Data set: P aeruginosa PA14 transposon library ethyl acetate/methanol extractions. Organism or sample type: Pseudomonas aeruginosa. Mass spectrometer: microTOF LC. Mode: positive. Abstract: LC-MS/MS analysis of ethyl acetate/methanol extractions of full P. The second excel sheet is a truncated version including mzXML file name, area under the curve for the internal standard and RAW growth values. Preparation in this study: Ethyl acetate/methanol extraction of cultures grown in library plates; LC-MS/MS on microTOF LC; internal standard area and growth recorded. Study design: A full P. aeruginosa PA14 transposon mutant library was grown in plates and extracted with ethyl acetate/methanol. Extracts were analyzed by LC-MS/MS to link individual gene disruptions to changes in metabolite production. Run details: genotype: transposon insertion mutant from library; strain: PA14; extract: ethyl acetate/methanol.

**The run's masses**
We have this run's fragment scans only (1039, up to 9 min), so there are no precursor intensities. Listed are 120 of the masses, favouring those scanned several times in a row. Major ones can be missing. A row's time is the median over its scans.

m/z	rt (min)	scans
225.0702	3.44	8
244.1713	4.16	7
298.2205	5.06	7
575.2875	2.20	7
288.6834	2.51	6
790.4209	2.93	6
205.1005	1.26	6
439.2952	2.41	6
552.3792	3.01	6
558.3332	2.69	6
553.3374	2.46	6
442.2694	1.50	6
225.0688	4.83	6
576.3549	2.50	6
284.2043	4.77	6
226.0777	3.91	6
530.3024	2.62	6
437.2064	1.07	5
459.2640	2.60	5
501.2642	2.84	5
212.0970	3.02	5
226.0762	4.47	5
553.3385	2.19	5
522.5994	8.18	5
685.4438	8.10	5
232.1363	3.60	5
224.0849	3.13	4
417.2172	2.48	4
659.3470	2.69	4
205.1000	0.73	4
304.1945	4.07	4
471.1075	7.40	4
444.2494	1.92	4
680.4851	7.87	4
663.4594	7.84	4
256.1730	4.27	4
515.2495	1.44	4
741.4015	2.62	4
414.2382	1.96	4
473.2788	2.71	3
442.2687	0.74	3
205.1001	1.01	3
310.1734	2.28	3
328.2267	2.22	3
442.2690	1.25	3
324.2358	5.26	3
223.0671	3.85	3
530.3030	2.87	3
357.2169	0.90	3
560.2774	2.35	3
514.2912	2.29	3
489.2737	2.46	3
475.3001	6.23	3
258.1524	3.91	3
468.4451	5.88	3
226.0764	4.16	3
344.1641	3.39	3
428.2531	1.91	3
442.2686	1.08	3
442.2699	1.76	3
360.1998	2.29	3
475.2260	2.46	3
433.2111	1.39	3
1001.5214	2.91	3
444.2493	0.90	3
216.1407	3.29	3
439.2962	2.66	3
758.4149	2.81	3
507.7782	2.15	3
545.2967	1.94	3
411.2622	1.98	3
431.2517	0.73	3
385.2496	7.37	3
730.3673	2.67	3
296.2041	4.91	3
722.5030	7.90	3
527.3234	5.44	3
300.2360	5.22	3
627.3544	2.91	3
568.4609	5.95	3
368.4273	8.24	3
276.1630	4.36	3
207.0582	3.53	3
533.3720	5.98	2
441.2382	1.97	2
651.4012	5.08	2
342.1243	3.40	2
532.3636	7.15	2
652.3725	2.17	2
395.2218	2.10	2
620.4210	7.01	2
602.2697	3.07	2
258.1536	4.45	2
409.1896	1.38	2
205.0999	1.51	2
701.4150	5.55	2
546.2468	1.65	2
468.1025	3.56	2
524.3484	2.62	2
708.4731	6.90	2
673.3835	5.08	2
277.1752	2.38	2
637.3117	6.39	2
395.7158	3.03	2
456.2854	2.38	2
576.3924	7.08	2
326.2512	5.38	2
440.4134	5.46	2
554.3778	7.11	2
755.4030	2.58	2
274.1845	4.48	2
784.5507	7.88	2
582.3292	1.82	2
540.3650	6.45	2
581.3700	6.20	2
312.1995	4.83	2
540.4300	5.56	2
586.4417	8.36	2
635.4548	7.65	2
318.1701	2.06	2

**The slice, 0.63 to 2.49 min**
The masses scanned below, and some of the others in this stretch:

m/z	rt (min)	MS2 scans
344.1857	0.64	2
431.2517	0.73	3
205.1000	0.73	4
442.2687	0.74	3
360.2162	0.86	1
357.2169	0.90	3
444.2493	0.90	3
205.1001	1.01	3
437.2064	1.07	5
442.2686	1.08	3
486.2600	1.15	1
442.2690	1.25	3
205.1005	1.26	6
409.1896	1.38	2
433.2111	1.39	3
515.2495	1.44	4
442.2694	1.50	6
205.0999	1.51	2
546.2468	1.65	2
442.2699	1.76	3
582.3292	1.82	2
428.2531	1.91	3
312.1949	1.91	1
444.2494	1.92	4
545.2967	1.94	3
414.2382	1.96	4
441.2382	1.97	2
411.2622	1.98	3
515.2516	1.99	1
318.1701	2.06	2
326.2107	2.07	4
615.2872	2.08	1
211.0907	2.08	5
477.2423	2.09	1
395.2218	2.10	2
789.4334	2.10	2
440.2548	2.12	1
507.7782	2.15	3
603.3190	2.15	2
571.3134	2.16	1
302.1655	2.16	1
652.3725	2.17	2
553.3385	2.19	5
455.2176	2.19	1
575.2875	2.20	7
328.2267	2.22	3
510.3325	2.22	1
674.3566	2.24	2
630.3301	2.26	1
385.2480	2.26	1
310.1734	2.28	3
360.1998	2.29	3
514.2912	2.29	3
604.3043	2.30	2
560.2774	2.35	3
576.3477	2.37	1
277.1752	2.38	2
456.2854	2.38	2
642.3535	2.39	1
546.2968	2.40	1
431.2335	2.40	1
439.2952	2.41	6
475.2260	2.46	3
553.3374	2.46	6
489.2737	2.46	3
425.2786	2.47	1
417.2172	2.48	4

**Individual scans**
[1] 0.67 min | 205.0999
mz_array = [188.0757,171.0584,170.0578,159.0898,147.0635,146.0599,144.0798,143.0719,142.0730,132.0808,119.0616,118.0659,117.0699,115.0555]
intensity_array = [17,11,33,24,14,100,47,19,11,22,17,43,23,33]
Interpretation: Tentatively Tryptophan, NC(Cc1c[nH]c2ccccc12)C(=O)O (C11H12N2O2, [M+H]+). A better scan would help confirm this.
Annotated peaks: 159.0898 = C10H11N2+ (CH2O2 lost); 146.0599 = C9H8NO+ (C2H5NO lost); 144.0798 = C10H10N+ (CH3NO2 lost); 132.0808 = C9H10N+ (C2H3NO2 lost); 119.0616 = C7H7N2+ (C4H6O2 lost); 118.0659 = C8H8N+ (C3H5NO2 lost); 117.0699 = C9H9+ (C2H4N2O2 lost); 115.0555 = C9H7+ (C2H6N2O2 lost)
Structure candidates for C11H12N2O2 [M+H]+, most likely first: Tryptophan, NC(Cc1c[nH]c2ccccc12)C(=O)O: 67%; not listed: 33%

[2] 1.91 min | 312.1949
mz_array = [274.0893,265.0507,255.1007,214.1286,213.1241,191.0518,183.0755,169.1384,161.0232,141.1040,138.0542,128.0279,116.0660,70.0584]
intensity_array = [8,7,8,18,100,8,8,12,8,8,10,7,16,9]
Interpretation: [M+H]+ of C15H25N3O4; a weak lead is Val-pro-pro, CC(C)C(N)C(=O)N1CCCC1C(=O)N1CCCC1C(=O)O or something close to it. A better scan would help confirm this.
Annotated peaks: 213.1241 = C10H17N2O3+ (C5H9NO lost); 183.0755 = C8H11N2O3+ (C7H15NO lost); 161.0232 = C9H5O3+; 141.1040 = C7H13N2O+ (C8H13NO3 lost); 138.0542 = C7H8NO2+ (C8H18N2O2 lost)
Structure candidates for C15H25N3O4 [M+H]+, most likely first: Val-pro-pro, CC(C)C(N)C(=O)N1CCCC1C(=O)N1CCCC1C(=O)O: 31%; CCCC(N)C(=O)N1CCCC1C(=O)N1CCCC1C(=O)O (in silico): 4%; not listed: 65%

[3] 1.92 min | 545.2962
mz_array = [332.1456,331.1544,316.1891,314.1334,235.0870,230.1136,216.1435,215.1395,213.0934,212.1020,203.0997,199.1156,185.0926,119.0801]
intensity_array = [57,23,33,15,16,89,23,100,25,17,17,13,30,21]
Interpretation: Ion C23H41N6O9+, likely [M+H]+ of C23H40N6O9; structure open. A better scan would help confirm this.
Annotated peaks: 332.1456 = C13H22N3O7+; 331.1544 = C8H23N6O8+; 235.0870 = C15H11N2O+; 230.1136 = C9H16N3O4+; 215.1395 = C10H19N2O3+; 212.1020 = C9H14N3O3+; 185.0926 = C8H13N2O3+

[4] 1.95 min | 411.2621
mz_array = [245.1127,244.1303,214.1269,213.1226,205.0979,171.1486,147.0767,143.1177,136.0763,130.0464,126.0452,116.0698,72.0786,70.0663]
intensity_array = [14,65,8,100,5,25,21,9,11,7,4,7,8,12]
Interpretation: [M+H]+ of C20H34N4O5; a weak lead is CC(C)C(N)C(=O)NC(C(=O)N1CCCC1C(=O)N1CCCC1C(=O)O)C(C)C or something close to it.
Annotated peaks: 245.1127 = C10H17N2O5+ (C10H18N2 lost); 244.1303 = C10H18N3O4+ (C10H17NO lost); 213.1226 = C10H17N2O3+ (C10H18N2O2 lost); 205.0979 = C11H13N2O2+; 171.1486 = C9H19N2O+; 147.0767 = C5H11N2O3+; 143.1177 = C7H15N2O+; 136.0763 = C8H10NO+; 116.0698 = C5H10NO2+; 70.0663 = C4H8N+

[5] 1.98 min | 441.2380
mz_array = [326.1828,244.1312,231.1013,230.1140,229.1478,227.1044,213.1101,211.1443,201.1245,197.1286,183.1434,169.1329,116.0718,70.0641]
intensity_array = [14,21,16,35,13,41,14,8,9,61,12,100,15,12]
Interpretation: Ion C20H33N4O7+, likely [M+H]+ of C20H32N4O7; structure open. A better scan would help confirm this.
Annotated peaks: 231.1013 = C14H15O3+; 230.1140 = C9H16N3O4+; 211.1443 = C11H19N2O2+; 201.1245 = C9H17N2O3+; 197.1286 = C10H17N2O2+; 169.1329 = C9H17N2O+; 116.0718 = C5H10NO2+; 70.0641 = C4H8N+

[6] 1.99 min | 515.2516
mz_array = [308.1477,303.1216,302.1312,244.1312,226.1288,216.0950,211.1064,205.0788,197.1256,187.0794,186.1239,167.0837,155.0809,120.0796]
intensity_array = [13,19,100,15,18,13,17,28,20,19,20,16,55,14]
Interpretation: Ion formula probably C21H35N6O9+. A better scan would help confirm this.
Annotated peaks: 211.1064 = C10H15N2O3+; 197.1256 = C5H17N4O4+; 186.1239 = C8H16N3O2+; 167.0837 = C13H11+; 155.0809 = C7H11N2O2+; 120.0796 = C8H10N+
Structure candidates for C21H34N6O9 [M+H]+, most likely first: CC(C)C(NC(=O)C(N)CC(N)=O)C(=O)N1CCCC1C(=O)NCC(=O)NC(CCC(=O)O)C(=O)O (in silico): 11%; not listed: 89%

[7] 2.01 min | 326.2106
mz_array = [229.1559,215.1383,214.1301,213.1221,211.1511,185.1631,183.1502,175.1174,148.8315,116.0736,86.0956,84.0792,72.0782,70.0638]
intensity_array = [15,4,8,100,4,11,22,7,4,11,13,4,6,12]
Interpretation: Ion formula probably C16H28N3O4+. A better scan would help confirm this.
Annotated peaks: 229.1559 = C11H21N2O3+ (C5H7NO lost); 213.1221 = C10H17N2O3+ (C6H11NO lost); 185.1631 = C10H21N2O+ (C6H7NO3 lost); 183.1502 = C10H19N2O+ (C6H9NO3 lost); 86.0956 = C5H12N+; 84.0792 = C5H10N+; 70.0638 = C4H8N+
Structure candidates for C16H27N3O4 [M+H]+, most likely first: Ile-Pro-Pro, CCC(C)C(N)C(=O)N1CCCC1C(=O)N1CCCC1C(=O)O: 22%; Leu-Pro-Pro, CC(C)CC(N)C(=O)N1CCCC1C(=O)N1CCCC1C(=O)O: 22%; not listed: 56%

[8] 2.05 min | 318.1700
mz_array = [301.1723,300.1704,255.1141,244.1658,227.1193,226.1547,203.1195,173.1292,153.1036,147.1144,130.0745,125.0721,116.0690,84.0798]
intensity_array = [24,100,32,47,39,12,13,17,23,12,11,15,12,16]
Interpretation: Ion formula probably C18H24NO4+. A better scan would help confirm this. Much of the strong signal is not assigned to this ion.

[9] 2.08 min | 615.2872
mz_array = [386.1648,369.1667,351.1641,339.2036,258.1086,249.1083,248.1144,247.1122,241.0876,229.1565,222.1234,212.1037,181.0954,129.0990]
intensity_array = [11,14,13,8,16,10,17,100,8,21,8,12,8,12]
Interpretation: Ion C26H43N6O9S+, likely [M+H]+ of C26H42N6O9S; structure open. A better scan would help confirm this.
Annotated peaks: 222.1234 = C11H16N3O2+
Structure candidates for C26H42N6O9S [M+H]+, most likely first: CSCCC(NC(=O)C1CCCN1C(=O)C(CCC(=O)O)NC(=O)C(CCCCN)NC(=O)C1CCC(=O)N1)C(=O)O (in silico): 17%; not listed: 83%

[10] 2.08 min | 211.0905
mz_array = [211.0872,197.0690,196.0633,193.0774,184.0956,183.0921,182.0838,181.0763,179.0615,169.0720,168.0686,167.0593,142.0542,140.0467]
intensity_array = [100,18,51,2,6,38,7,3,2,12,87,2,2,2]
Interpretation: Composition C10H15N2OS+; not identified further. This ion alone may not settle the call. Much of the strong signal is not assigned to this ion.

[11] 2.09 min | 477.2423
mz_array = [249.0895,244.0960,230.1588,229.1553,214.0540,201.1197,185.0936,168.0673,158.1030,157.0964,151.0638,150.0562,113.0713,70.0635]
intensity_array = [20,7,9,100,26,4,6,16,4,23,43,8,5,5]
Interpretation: Ion C20H37N4O7S+, likely [M+H]+ of C20H36N4O7S; structure open.
Annotated peaks: 229.1553 = C11H21N2O3+; 214.0540 = C9H12NO3S+; 185.0936 = C8H13N2O3+; 157.0964 = C7H13N2O2+; 150.0562 = C8H8NO2+; 113.0713 = C5H9N2O+; 70.0635 = C4H8N+
Structure candidates for C20H36N4O7S [M+H]+, most likely first: CCC(C)C(NC(=O)C1CCCN1C(=O)C(CCS(C)=O)NC(=O)C(N)C(C)O)C(=O)O (in silico): 8%; CC(C)CC(NC(=O)C1CCCN1C(=O)C(CCS(C)=O)NC(=O)C(N)C(C)O)C(=O)O (in silico): 3%; not listed: 89%

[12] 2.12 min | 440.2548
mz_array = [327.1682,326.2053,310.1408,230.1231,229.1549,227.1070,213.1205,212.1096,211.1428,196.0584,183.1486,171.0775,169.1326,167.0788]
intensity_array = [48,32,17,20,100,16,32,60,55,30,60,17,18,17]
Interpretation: Ion C20H34N5O6+, likely [M+H]+ of C20H33N5O6; structure open. A better scan would help confirm this.
Annotated peaks: 230.1231 = C8H16N5O3+; 229.1549 = C11H21N2O3+; 227.1070 = C15H15O2+; 213.1205 = C5H17N4O5+; 211.1428 = C11H19N2O2+; 183.1486 = C10H19N2O+; 171.0775 = C7H11N2O3+; 169.1326 = C9H17N2O+
Structure candidates for C20H33N5O6 [M+H]+, most likely first: CCC(C)C(N)C(=O)N1CCCC1C(=O)NC(CC(N)=O)C(=O)N1CCCC1C(=O)O (in silico): 5%; CC(C)CC(N)C(=O)N1CCCC1C(=O)NC(CC(N)=O)C(=O)N1CCCC1C(=O)O (in silico): 5%; not listed: 90%

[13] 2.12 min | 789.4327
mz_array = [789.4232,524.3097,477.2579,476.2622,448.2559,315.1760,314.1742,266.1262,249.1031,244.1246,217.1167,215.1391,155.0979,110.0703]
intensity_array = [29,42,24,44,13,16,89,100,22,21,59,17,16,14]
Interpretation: Ion C36H57N10O10+, likely [M+H]+ of C36H56N10O10; structure open.
Annotated peaks: 789.4232 = C36H57N10O10+ precursor; 215.1391 = C10H19N2O3+; 110.0703 = C5H8N3+
Structure candidates for C36H56N10O10 [M+H]+, most likely first: CCC(C)C(NC(=O)C1CCCN1C(=O)C(CCC(N)=O)NC(=O)C(N)Cc1cnc[nH]1)C(=O)N1CCCC1C(=O)N1CCCC1C(=O)NC(C(=O)O)C(C)O (in silico): 8%; CC(C)CC(NC(=O)C1CCCN1C(=O)C(CCC(N)=O)NC(=O)C(N)Cc1cnc[nH]1)C(=O)N1CCCC1C(=O)N1CCCC1C(=O)NC(C(=O)O)C(C)O (in silico): 6%; not listed: 86%

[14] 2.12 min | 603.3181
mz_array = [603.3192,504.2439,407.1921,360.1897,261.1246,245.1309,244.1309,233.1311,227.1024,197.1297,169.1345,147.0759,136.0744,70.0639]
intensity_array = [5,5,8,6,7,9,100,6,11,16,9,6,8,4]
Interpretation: Likely CC(C)C(N)C(=O)N1CCCC1C(=O)NC(Cc1ccc(O)cc1)C(=O)N1CCCC1C(=O)NC(CCC(N)=O)C(=O)O or a close isomer (C29H42N6O8, [M+H]+). Likely class: Polypeptides.
Annotated peaks: 603.3192 = C29H43N6O8+ precursor; 504.2439 = C24H34N5O7+ (C5H9NO lost); 197.1297 = C10H17N2O2+; 169.1345 = C9H17N2O+; 147.0759 = C5H11N2O3+; 70.0639 = C4H8N+

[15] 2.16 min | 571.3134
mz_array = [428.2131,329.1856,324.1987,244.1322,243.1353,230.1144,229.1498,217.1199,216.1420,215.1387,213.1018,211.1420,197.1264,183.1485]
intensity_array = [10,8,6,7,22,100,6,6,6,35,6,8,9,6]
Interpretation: [M+H]+ of C25H42N6O9; a weak lead is CCC(C)C(NC(=O)C(N)CCC(=O)O)C(=O)NC(C(=O)N1CCCC1C(=O)NC(CC(N)=O)C(=O)O)C(C)C or something close to it.
Annotated peaks: 324.1987 = C14H30NO7+; 244.1322 = C15H18NO2+; 230.1144 = C9H16N3O4+; 215.1387 = C10H19N2O3+; 213.1018 = C13H13N2O+; 183.1485 = C10H19N2O+
Structure candidates for C25H42N6O9 [M+H]+, most likely first: CCC(C)C(NC(=O)C(N)CCC(=O)O)C(=O)NC(C(=O)N1CCCC1C(=O)NC(CC(N)=O)C(=O)O)C(C)C: 18%; not listed: 82%

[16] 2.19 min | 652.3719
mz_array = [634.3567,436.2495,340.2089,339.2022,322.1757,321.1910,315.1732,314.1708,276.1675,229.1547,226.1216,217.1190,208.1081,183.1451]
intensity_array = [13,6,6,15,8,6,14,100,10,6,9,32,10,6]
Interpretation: Ion C30H50N7O9+, likely [M+H]+ of C30H49N7O9; structure open.
Annotated peaks: 634.3567 = C30H48N7O8+ (H2O lost); 229.1547 = C11H21N2O3+; 226.1216 = C15H16NO+; 208.1081 = C10H14N3O2+
Structure candidates for C30H49N7O9 [M+H]+, most likely first: CC(C)CC(NC(=O)C1CCCN1C(=O)C(N)CCC(N)=O)C(=O)N1CCCC1C(=O)N1CCCC1C(=O)NC(C(=O)O)C(C)O (in silico): 13%; not listed: 87%

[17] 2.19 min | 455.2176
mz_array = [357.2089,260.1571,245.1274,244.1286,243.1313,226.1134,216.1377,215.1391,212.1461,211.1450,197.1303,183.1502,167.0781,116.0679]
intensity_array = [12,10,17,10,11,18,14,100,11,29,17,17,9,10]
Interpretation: Ion C20H31N4O8+, likely [M+H]+ of C20H30N4O8; structure open. A better scan would help confirm this.
Annotated peaks: 357.2089 = C16H29N4O5+ (C4H2O3 lost); 245.1274 = C14H17N2O2+; 244.1286 = C10H18N3O4+; 216.1377 = C14H18NO+; 215.1391 = C10H19N2O3+; 211.1450 = C11H19N2O2+; 183.1502 = C10H19N2O+
Structure candidates for C20H30N4O8 [M+H]+, most likely first: CC(C)C(NC(=O)C1CCCN1C(=O)C(CCC(=O)O)NC(=O)C1CCC(=O)N1)C(=O)O (in silico): 13%; not listed: 87%

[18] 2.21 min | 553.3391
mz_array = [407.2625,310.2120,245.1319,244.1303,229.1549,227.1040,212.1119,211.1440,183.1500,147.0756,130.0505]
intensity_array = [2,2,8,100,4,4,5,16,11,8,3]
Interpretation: [M+H]+ of C26H44N6O7; a weak lead is CC(C)CC(N)C(=O)N1CCCC1C(=O)NC(C(=O)N1CCCC1C(=O)NC(CCC(N)=O)C(=O)O)C(C)C or something close to it.
Annotated peaks: 211.1440 = C11H19N2O2+; 183.1500 = C10H19N2O+; 147.0756 = C5H11N2O3+

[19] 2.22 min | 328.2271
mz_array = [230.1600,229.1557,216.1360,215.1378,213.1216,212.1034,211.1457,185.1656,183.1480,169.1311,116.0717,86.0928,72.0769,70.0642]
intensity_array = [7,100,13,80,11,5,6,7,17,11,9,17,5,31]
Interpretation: Ion formula probably C16H30N3O4+. A better scan would help confirm this.
Annotated peaks: 229.1557 = C11H21N2O3+ (C5H9NO lost); 215.1378 = C10H19N2O3+ (C6H11NO lost); 213.1216 = C10H17N2O3+ (C6H13NO lost); 212.1034 = C9H14N3O3+ (C7H16O lost); 211.1457 = C11H19N2O2+ (C5H11NO2 lost); 185.1656 = C10H21N2O+ (C6H9NO3 lost); 183.1480 = C10H19N2O+ (C6H11NO3 lost); 116.0717 = C5H10NO2+; 70.0642 = C4H8N+
Structure candidates for C16H29N3O4 [M+H]+, most likely first: Diprotin B, CC(C)CC(NC(=O)C1CCCN1C(=O)C(N)C(C)C)C(=O)O: 14%; CCC(C)C(NC(=O)C1CCCN1C(=O)C(N)C(C)C)C(=O)O: 12%; Ile-Pro-Val, CCC(C)C(N)C(=O)N1CCCC1C(=O)NC(C(=O)O)C(C)C: 8%; not listed: 66%

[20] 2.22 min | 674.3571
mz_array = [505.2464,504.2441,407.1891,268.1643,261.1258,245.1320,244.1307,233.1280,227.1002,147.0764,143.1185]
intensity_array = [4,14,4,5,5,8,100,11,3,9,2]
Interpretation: Elutes with scan 16, and together they fit one molecule, C30H49N7O9, as [M+H]+ there and [M+Na]+ here. Going by this scan only: [M+H]+ of C32H47N7O9; a weak lead is CC(N)C(=O)NC(C(=O)N1CCCC1C(=O)NC(Cc1ccc(O)cc1)C(=O)N1CCCC1C(=O)NC(CCC(N)=O)C(=O)O)C(C)C or something close to it.
Annotated peaks: 233.1280 = C13H17N2O2+; 147.0764 = C5H11N2O3+

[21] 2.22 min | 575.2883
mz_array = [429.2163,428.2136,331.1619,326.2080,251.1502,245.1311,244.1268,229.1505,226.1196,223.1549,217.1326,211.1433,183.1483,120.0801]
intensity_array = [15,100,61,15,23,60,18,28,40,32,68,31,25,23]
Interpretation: [M+H]+ of C27H38N6O8; a weak lead is NC(=O)CCC(NC(=O)C1CCCN1C(=O)C1CCCN1C(=O)C(N)Cc1ccccc1)C(=O)NC(CO)C(=O)O or something close to it. A better scan would help confirm this.
Annotated peaks: 226.1196 = C10H16N3O3+; 217.1326 = C13H17N2O+; 211.1433 = C11H19N2O2+; 183.1483 = C10H19N2O+; 120.0801 = C8H10N+

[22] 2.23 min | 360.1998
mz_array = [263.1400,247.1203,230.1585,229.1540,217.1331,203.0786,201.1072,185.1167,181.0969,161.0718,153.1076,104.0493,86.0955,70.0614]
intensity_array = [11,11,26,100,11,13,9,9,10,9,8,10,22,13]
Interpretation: Ion C16H30N3O4S+, likely [M+H]+ of C16H29N3O4S; structure open. A better scan would help confirm this.
Annotated peaks: 229.1540 = C11H21N2O3+ (C5H9NOS lost); 217.1331 = C13H17N2O+; 201.1072 = C9H17N2OS+ (C7H13NO3 lost); 185.1167 = C10H17O3+ (C6H13N3OS lost); 181.0969 = C9H13N2O2+ (C7H17NO2S lost); 161.0718 = C9H9N2O+; 104.0493 = C7H6N+; 86.0955 = C5H12N+
Structure candidates for C16H29N3O4S [M+H]+, most likely first: Met-Pro-Leu, CSCCC(N)C(=O)N1CCCC1C(=O)NC(CC(C)C)C(=O)O: 14%; Met-Pro-Ile, CCC(C)C(NC(=O)C1CCCN1C(=O)C(N)CCSC)C(=O)O: 12%; not listed: 74%

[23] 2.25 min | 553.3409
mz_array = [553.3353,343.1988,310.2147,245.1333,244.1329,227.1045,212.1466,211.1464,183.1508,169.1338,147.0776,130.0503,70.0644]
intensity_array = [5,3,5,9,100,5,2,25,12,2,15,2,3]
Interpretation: [M+H]+ of C26H44N6O7; a weak lead is CC(C)CC(N)C(=O)N1CCCC1C(=O)NC(C(=O)N1CCCC1C(=O)NC(CCC(N)=O)C(=O)O)C(C)C or something close to it.
Annotated peaks: 553.3353 = C26H45N6O7+ precursor; 244.1329 = C15H18NO2+; 183.1508 = C10H19N2O+; 147.0776 = C5H11N2O3+

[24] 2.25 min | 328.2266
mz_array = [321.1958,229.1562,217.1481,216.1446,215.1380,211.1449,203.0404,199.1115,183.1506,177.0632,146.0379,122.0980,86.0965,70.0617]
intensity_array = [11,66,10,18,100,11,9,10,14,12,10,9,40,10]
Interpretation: Ion C16H30N3O4+, likely [M+H]+ of C16H29N3O4; structure open. A better scan would help confirm this.
Annotated peaks: 229.1562 = C11H21N2O3+ (C5H9NO lost); 215.1380 = C10H19N2O3+ (C6H11NO lost); 211.1449 = C11H19N2O2+ (C5H11NO2 lost); 199.1115 = C14H15O+; 183.1506 = C10H19N2O+ (C6H11NO3 lost); 122.0980 = C8H12N+; 86.0965 = C5H12N+
Structure candidates for C16H29N3O4 [M+H]+, most likely first: Ile-Pro-Val, CCC(C)C(N)C(=O)N1CCCC1C(=O)NC(C(=O)O)C(C)C: 19%; Diprotin B, CC(C)CC(NC(=O)C1CCCN1C(=O)C(N)C(C)C)C(=O)O: 7%; CCC(C)C(NC(=O)C1CCCN1C(=O)C(N)C(C)C)C(=O)O: 5%; Leu-Pro-Val, CC(C)CC(N)C(=O)N1CCCC1C(=O)NC(C(=O)O)C(C)C: 5%; not listed: 64%

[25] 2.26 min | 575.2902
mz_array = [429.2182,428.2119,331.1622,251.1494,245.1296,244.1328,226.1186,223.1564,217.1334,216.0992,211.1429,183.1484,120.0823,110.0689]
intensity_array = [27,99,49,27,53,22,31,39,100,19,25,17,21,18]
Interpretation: Ion formula probably C27H39N6O8+. A better scan would help confirm this.
Annotated peaks: 244.1328 = C15H18NO2+; 226.1186 = C10H16N3O3+; 217.1334 = C13H17N2O+; 211.1429 = C11H19N2O2+; 183.1484 = C10H19N2O+; 120.0823 = C8H10N+
Structure candidates for C27H38N6O8 [M+H]+, most likely first: NC(=O)CCC(NC(=O)C1CCCN1C(=O)C1CCCN1C(=O)C(N)Cc1ccccc1)C(=O)NC(CO)C(=O)O: 34%; not listed: 66%

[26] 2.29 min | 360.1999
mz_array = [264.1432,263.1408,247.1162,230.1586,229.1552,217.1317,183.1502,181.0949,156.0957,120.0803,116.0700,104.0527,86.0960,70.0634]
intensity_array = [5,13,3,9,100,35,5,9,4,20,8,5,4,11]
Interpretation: Ion formula probably C16H30N3O4S+. A better scan would help confirm this.
Annotated peaks: 229.1552 = C11H21N2O3+ (C5H9NOS lost); 217.1317 = C13H17N2O+; 183.1502 = C10H19N2O+ (C6H11NO3S lost); 120.0803 = C8H10N+; 116.0700 = C5H10NO2+; 104.0527 = C4H10NS+; 86.0960 = C5H12N+; 70.0634 = C4H8N+
Structure candidates for C16H29N3O4S [M+H]+, most likely first: Met-Pro-Ile, CCC(C)C(NC(=O)C1CCCN1C(=O)C(N)CCSC)C(=O)O: 17%; CSCCC(N)C(=O)N1CCC(C(=O)NC(C(=O)O)C(C)C)CC1: 7%; Met-Pro-Leu, CSCCC(N)C(=O)N1CCCC1C(=O)NC(CC(C)C)C(=O)O: 5%; not listed: 71%

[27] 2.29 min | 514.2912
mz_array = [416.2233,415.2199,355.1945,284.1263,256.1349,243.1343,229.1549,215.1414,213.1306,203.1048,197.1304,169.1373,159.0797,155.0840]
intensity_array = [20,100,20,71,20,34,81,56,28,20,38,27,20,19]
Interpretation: Ion C23H40N5O8+, likely [M+H]+ of C23H39N5O8; structure open. A better scan would help confirm this.
Annotated peaks: 415.2199 = C18H31N4O7+ (C5H9NO lost); 284.1263 = C12H18N3O5+; 256.1349 = C16H18NO2+; 243.1343 = C11H19N2O4+; 229.1549 = C11H21N2O3+; 159.0797 = C11H11O+; 155.0840 = C12H11+

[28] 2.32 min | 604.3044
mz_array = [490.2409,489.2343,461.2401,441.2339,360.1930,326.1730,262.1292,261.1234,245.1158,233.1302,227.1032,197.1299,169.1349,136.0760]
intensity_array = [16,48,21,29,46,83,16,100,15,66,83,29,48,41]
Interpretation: Likely beta-casochemotide-1, CC(C)C(NC(=O)C1CCCN1C(=O)C(N)Cc1ccc(O)cc1)C(=O)NC(CCC(=O)O)C(=O)N1CCCC1C(=O)O or a close isomer (C29H41N5O9, [M+H]+).
Annotated peaks: 489.2343 = C24H33N4O7+ (C5H9NO2 lost); 261.1234 = C14H17N2O3+; 227.1032 = C10H15N2O4+; 197.1299 = C10H17N2O2+; 169.1349 = C9H17N2O+; 136.0760 = C8H10NO+

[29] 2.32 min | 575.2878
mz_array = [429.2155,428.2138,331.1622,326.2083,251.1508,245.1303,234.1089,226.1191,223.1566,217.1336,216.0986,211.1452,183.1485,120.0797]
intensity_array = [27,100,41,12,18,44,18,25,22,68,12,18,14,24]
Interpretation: [M+H]+ of C27H38N6O8; a weak lead is NC(=O)CCC(NC(=O)C1CCCN1C(=O)C1CCCN1C(=O)C(N)Cc1ccccc1)C(=O)NC(CO)C(=O)O or something close to it. A better scan would help confirm this.
Annotated peaks: 234.1089 = C8H16N3O5+; 226.1191 = C10H16N3O3+; 217.1336 = C13H17N2O+; 216.0986 = C8H14N3O4+; 211.1452 = C11H19N2O2+; 183.1485 = C10H19N2O+; 120.0797 = C8H10N+

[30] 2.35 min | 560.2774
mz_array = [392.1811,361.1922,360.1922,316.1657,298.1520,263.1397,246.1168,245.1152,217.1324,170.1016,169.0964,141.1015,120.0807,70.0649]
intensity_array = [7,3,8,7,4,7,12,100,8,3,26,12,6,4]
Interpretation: Likely CC(N)C(=O)N1CCCC1C(=O)NC(Cc1ccccc1)C(=O)N1CCCC1C(=O)NC(CCC(=O)O)C(=O)O or a close isomer (C27H37N5O8, [M+H]+). Likely class: Polypeptides.
Annotated peaks: 316.1657 = C17H22N3O3+; 263.1397 = C14H19N2O3+; 217.1324 = C13H17N2O+; 169.0964 = C8H13N2O2+; 141.1015 = C7H13N2O+; 120.0807 = C8H10N+; 70.0649 = C4H8N+

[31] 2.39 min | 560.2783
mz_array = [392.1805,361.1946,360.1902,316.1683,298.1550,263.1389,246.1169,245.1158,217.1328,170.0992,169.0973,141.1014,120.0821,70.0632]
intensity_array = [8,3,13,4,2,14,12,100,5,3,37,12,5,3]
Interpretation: Likely CC(N)C(=O)N1CCCC1C(=O)NC(Cc1ccccc1)C(=O)N1CCCC1C(=O)NC(CCC(=O)O)C(=O)O or a close isomer (C27H37N5O8, [M+H]+). Likely class: Polypeptides.
Annotated peaks: 263.1389 = C14H19N2O3+; 217.1328 = C13H17N2O+; 169.0973 = C8H13N2O2+; 141.1014 = C7H13N2O+; 120.0821 = C8H10N+

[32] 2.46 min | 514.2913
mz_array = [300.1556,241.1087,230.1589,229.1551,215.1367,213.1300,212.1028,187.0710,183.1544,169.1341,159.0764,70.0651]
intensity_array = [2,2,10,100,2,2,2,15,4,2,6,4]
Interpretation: Ion formula probably C23H40N5O8+. A better scan would help confirm this.
Annotated peaks: 229.1551 = C11H21N2O3+; 187.0710 = C7H11N2O4+; 159.0764 = C6H11N2O3+

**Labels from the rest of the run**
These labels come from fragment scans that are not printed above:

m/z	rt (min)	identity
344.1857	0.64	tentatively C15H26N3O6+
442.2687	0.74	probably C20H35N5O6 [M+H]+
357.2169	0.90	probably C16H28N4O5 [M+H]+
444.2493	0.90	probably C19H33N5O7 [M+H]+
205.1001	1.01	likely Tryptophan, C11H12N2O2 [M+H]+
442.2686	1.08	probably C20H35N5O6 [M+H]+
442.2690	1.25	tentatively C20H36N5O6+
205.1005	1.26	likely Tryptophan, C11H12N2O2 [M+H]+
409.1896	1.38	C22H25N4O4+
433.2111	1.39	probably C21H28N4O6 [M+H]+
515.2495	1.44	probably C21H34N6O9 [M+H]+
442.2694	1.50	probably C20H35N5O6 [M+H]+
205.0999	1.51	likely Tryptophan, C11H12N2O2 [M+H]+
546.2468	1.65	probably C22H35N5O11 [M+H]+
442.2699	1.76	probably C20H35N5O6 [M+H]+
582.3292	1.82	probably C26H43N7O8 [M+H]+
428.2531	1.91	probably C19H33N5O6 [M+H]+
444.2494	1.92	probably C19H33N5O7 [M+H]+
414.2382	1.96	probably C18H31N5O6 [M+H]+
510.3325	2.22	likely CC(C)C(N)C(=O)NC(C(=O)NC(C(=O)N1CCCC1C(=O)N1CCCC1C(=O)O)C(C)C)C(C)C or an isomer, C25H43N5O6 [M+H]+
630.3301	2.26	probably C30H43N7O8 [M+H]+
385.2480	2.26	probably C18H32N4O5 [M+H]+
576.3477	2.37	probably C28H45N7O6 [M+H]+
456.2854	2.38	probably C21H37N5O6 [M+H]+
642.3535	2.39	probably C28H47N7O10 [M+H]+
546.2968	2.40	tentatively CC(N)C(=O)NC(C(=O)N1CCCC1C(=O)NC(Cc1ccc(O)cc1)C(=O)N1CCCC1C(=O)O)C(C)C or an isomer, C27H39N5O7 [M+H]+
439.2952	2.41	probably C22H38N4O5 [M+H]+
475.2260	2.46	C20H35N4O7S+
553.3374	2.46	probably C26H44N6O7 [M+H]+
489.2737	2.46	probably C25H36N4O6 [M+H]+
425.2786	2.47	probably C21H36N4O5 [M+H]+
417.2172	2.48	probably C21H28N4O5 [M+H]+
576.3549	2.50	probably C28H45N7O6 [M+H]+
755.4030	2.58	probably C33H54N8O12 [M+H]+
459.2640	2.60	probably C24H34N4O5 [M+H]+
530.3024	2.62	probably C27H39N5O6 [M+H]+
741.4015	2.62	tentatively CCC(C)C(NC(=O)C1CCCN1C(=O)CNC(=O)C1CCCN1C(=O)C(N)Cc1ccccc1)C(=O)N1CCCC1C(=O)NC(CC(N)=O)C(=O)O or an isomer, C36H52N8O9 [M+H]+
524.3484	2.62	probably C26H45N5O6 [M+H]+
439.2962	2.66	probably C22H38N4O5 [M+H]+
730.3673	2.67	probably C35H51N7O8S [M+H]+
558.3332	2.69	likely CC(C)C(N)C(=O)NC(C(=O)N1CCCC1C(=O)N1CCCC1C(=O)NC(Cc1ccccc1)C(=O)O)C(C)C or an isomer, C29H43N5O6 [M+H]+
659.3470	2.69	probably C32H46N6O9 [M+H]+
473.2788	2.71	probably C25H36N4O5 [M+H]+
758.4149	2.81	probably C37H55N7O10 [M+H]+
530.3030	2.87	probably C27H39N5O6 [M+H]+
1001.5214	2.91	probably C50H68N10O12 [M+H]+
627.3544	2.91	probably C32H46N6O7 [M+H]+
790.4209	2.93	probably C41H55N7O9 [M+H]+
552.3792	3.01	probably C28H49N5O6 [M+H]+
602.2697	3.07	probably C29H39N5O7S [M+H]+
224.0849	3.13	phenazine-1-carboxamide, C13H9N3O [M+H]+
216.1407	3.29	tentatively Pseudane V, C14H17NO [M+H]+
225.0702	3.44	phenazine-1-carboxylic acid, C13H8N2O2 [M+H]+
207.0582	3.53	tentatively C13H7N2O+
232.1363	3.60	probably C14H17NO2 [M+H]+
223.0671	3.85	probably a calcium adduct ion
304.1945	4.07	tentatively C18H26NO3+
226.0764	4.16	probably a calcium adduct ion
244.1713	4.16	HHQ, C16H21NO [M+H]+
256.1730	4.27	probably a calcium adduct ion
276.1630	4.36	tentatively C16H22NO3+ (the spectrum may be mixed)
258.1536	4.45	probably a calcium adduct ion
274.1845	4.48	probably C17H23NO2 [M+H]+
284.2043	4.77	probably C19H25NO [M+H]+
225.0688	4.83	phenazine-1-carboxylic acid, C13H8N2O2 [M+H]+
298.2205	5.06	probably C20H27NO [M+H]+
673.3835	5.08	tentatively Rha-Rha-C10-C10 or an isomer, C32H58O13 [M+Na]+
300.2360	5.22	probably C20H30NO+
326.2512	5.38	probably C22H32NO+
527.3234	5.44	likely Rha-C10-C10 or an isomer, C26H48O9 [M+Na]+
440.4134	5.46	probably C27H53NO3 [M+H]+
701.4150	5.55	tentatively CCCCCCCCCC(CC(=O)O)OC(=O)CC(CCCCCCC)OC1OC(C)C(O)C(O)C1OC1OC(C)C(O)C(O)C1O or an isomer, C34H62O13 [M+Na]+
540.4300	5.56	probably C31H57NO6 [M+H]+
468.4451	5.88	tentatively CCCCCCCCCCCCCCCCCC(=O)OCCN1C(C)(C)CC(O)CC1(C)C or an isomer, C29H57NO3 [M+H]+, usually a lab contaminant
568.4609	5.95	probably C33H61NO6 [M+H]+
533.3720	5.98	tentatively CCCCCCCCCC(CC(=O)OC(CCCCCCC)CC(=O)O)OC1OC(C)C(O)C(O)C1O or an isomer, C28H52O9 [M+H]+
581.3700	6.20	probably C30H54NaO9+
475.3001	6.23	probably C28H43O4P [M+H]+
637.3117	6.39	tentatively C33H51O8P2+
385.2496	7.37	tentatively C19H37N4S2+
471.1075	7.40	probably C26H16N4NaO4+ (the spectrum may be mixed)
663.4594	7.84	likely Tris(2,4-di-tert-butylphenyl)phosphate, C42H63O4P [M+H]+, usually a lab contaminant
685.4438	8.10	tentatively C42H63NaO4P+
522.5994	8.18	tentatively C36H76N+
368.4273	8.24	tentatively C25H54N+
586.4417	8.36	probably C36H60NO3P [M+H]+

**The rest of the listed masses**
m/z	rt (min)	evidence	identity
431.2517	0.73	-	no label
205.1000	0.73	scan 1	tentatively Tryptophan, C11H12N2O2 [M+H]+
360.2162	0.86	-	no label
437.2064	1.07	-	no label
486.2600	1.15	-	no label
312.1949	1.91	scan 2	tentatively Val-pro-pro or an isomer, C15H25N3O4 [M+H]+
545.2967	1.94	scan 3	probably C23H40N6O9 [M+H]+
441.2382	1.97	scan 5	probably C20H32N4O7 [M+H]+
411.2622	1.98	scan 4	tentatively CC(C)C(N)C(=O)NC(C(=O)N1CCCC1C(=O)N1CCCC1C(=O)O)C(C)C or an isomer, C20H34N4O5 [M+H]+
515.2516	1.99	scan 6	tentatively C21H35N6O9+
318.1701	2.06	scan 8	tentatively C18H24NO4+ (the spectrum may be mixed)
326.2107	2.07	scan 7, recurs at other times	tentatively C16H28N3O4+ (perhaps background, or a peak's tail)
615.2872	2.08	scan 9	probably C26H42N6O9S [M+H]+
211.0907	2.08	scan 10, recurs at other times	probably C10H15N2OS+ (the spectrum may be mixed) (perhaps background, or a peak's tail)
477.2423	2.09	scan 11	probably C20H36N4O7S [M+H]+
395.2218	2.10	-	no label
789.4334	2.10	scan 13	probably C36H56N10O10 [M+H]+
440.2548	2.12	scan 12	probably C20H33N5O6 [M+H]+
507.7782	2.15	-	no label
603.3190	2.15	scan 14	likely CC(C)C(N)C(=O)N1CCCC1C(=O)NC(Cc1ccc(O)cc1)C(=O)N1CCCC1C(=O)NC(CCC(N)=O)C(=O)O or an isomer, C29H42N6O8 [M+H]+
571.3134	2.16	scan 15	tentatively CCC(C)C(NC(=O)C(N)CCC(=O)O)C(=O)NC(C(=O)N1CCCC1C(=O)NC(CC(N)=O)C(=O)O)C(C)C or an isomer, C25H42N6O9 [M+H]+
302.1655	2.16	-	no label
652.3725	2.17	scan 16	probably C30H49N7O9 [M+H]+
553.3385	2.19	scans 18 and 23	tentatively CC(C)CC(N)C(=O)N1CCCC1C(=O)NC(C(=O)N1CCCC1C(=O)NC(CCC(N)=O)C(=O)O)C(C)C or an isomer, C26H44N6O7 [M+H]+
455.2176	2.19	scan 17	probably C20H30N4O8 [M+H]+
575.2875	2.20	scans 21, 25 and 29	tentatively NC(=O)CCC(NC(=O)C1CCCN1C(=O)C1CCCN1C(=O)C(N)Cc1ccccc1)C(=O)NC(CO)C(=O)O or an isomer, C27H38N6O8 [M+H]+
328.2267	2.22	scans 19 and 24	probably C16H29N3O4 [M+H]+
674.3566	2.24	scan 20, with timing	tentatively CC(N)C(=O)NC(C(=O)N1CCCC1C(=O)NC(Cc1ccc(O)cc1)C(=O)N1CCCC1C(=O)NC(CCC(N)=O)C(=O)O)C(C)C or an isomer, C32H47N7O9 [M+H]+, though it may just be [M+Na]+ of the molecule that gives 652.3725 (C30H49N7O9)
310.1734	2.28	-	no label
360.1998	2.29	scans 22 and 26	probably C16H29N3O4S [M+H]+
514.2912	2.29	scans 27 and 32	probably C23H39N5O8 [M+H]+
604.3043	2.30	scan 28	likely beta-casochemotide-1 or an isomer, C29H41N5O9 [M+H]+
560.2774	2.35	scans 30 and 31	likely CC(N)C(=O)N1CCCC1C(=O)NC(Cc1ccccc1)C(=O)N1CCCC1C(=O)NC(CCC(=O)O)C(=O)O or an isomer, C27H37N5O8 [M+H]+
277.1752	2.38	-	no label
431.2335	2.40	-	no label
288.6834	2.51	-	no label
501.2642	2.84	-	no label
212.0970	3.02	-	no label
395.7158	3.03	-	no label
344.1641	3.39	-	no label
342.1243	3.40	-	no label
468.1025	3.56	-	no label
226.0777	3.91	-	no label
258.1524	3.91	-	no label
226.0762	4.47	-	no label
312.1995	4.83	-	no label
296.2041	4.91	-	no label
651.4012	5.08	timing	probably [M+H]+ of the molecule that gives 673.3835 (tentatively Rha-Rha-C10-C10 or an isomer)
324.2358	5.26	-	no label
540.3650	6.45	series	probably an ethoxylated polymer, in a series with steps of C2H4O
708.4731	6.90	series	probably an ethoxylated polymer, in a series with steps of C2H4O
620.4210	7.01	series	probably an ethoxylated polymer, in a series with steps of C2H4O
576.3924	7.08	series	probably an ethoxylated polymer, in a series with steps of C2H4O
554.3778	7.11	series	probably an ethoxylated polymer, in a series with steps of C2H4O
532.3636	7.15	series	probably an ethoxylated polymer, in a series with steps of C2H4O
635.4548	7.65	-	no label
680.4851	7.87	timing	probably [M+NH4]+ of the molecule that gives 663.4594 (likely Tris(2,4-di-tert-butylphenyl)phosphate), usually a lab contaminant
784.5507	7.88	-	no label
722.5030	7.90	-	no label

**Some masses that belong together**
- At 5.08 min, 2 masses probably come from one molecule, tentatively Rha-Rha-C10-C10 or an isomer (C32H58O13): 673.3835 [M+Na]+ and 651.4012 [M+H]+.
- At 7.84 min, 2 masses probably come from one molecule, likely Tris(2,4-di-tert-butylphenyl)phosphate (C42H63O4P), usually a lab contaminant: 663.4594 [M+H]+ and 680.4851 [M+NH4]+.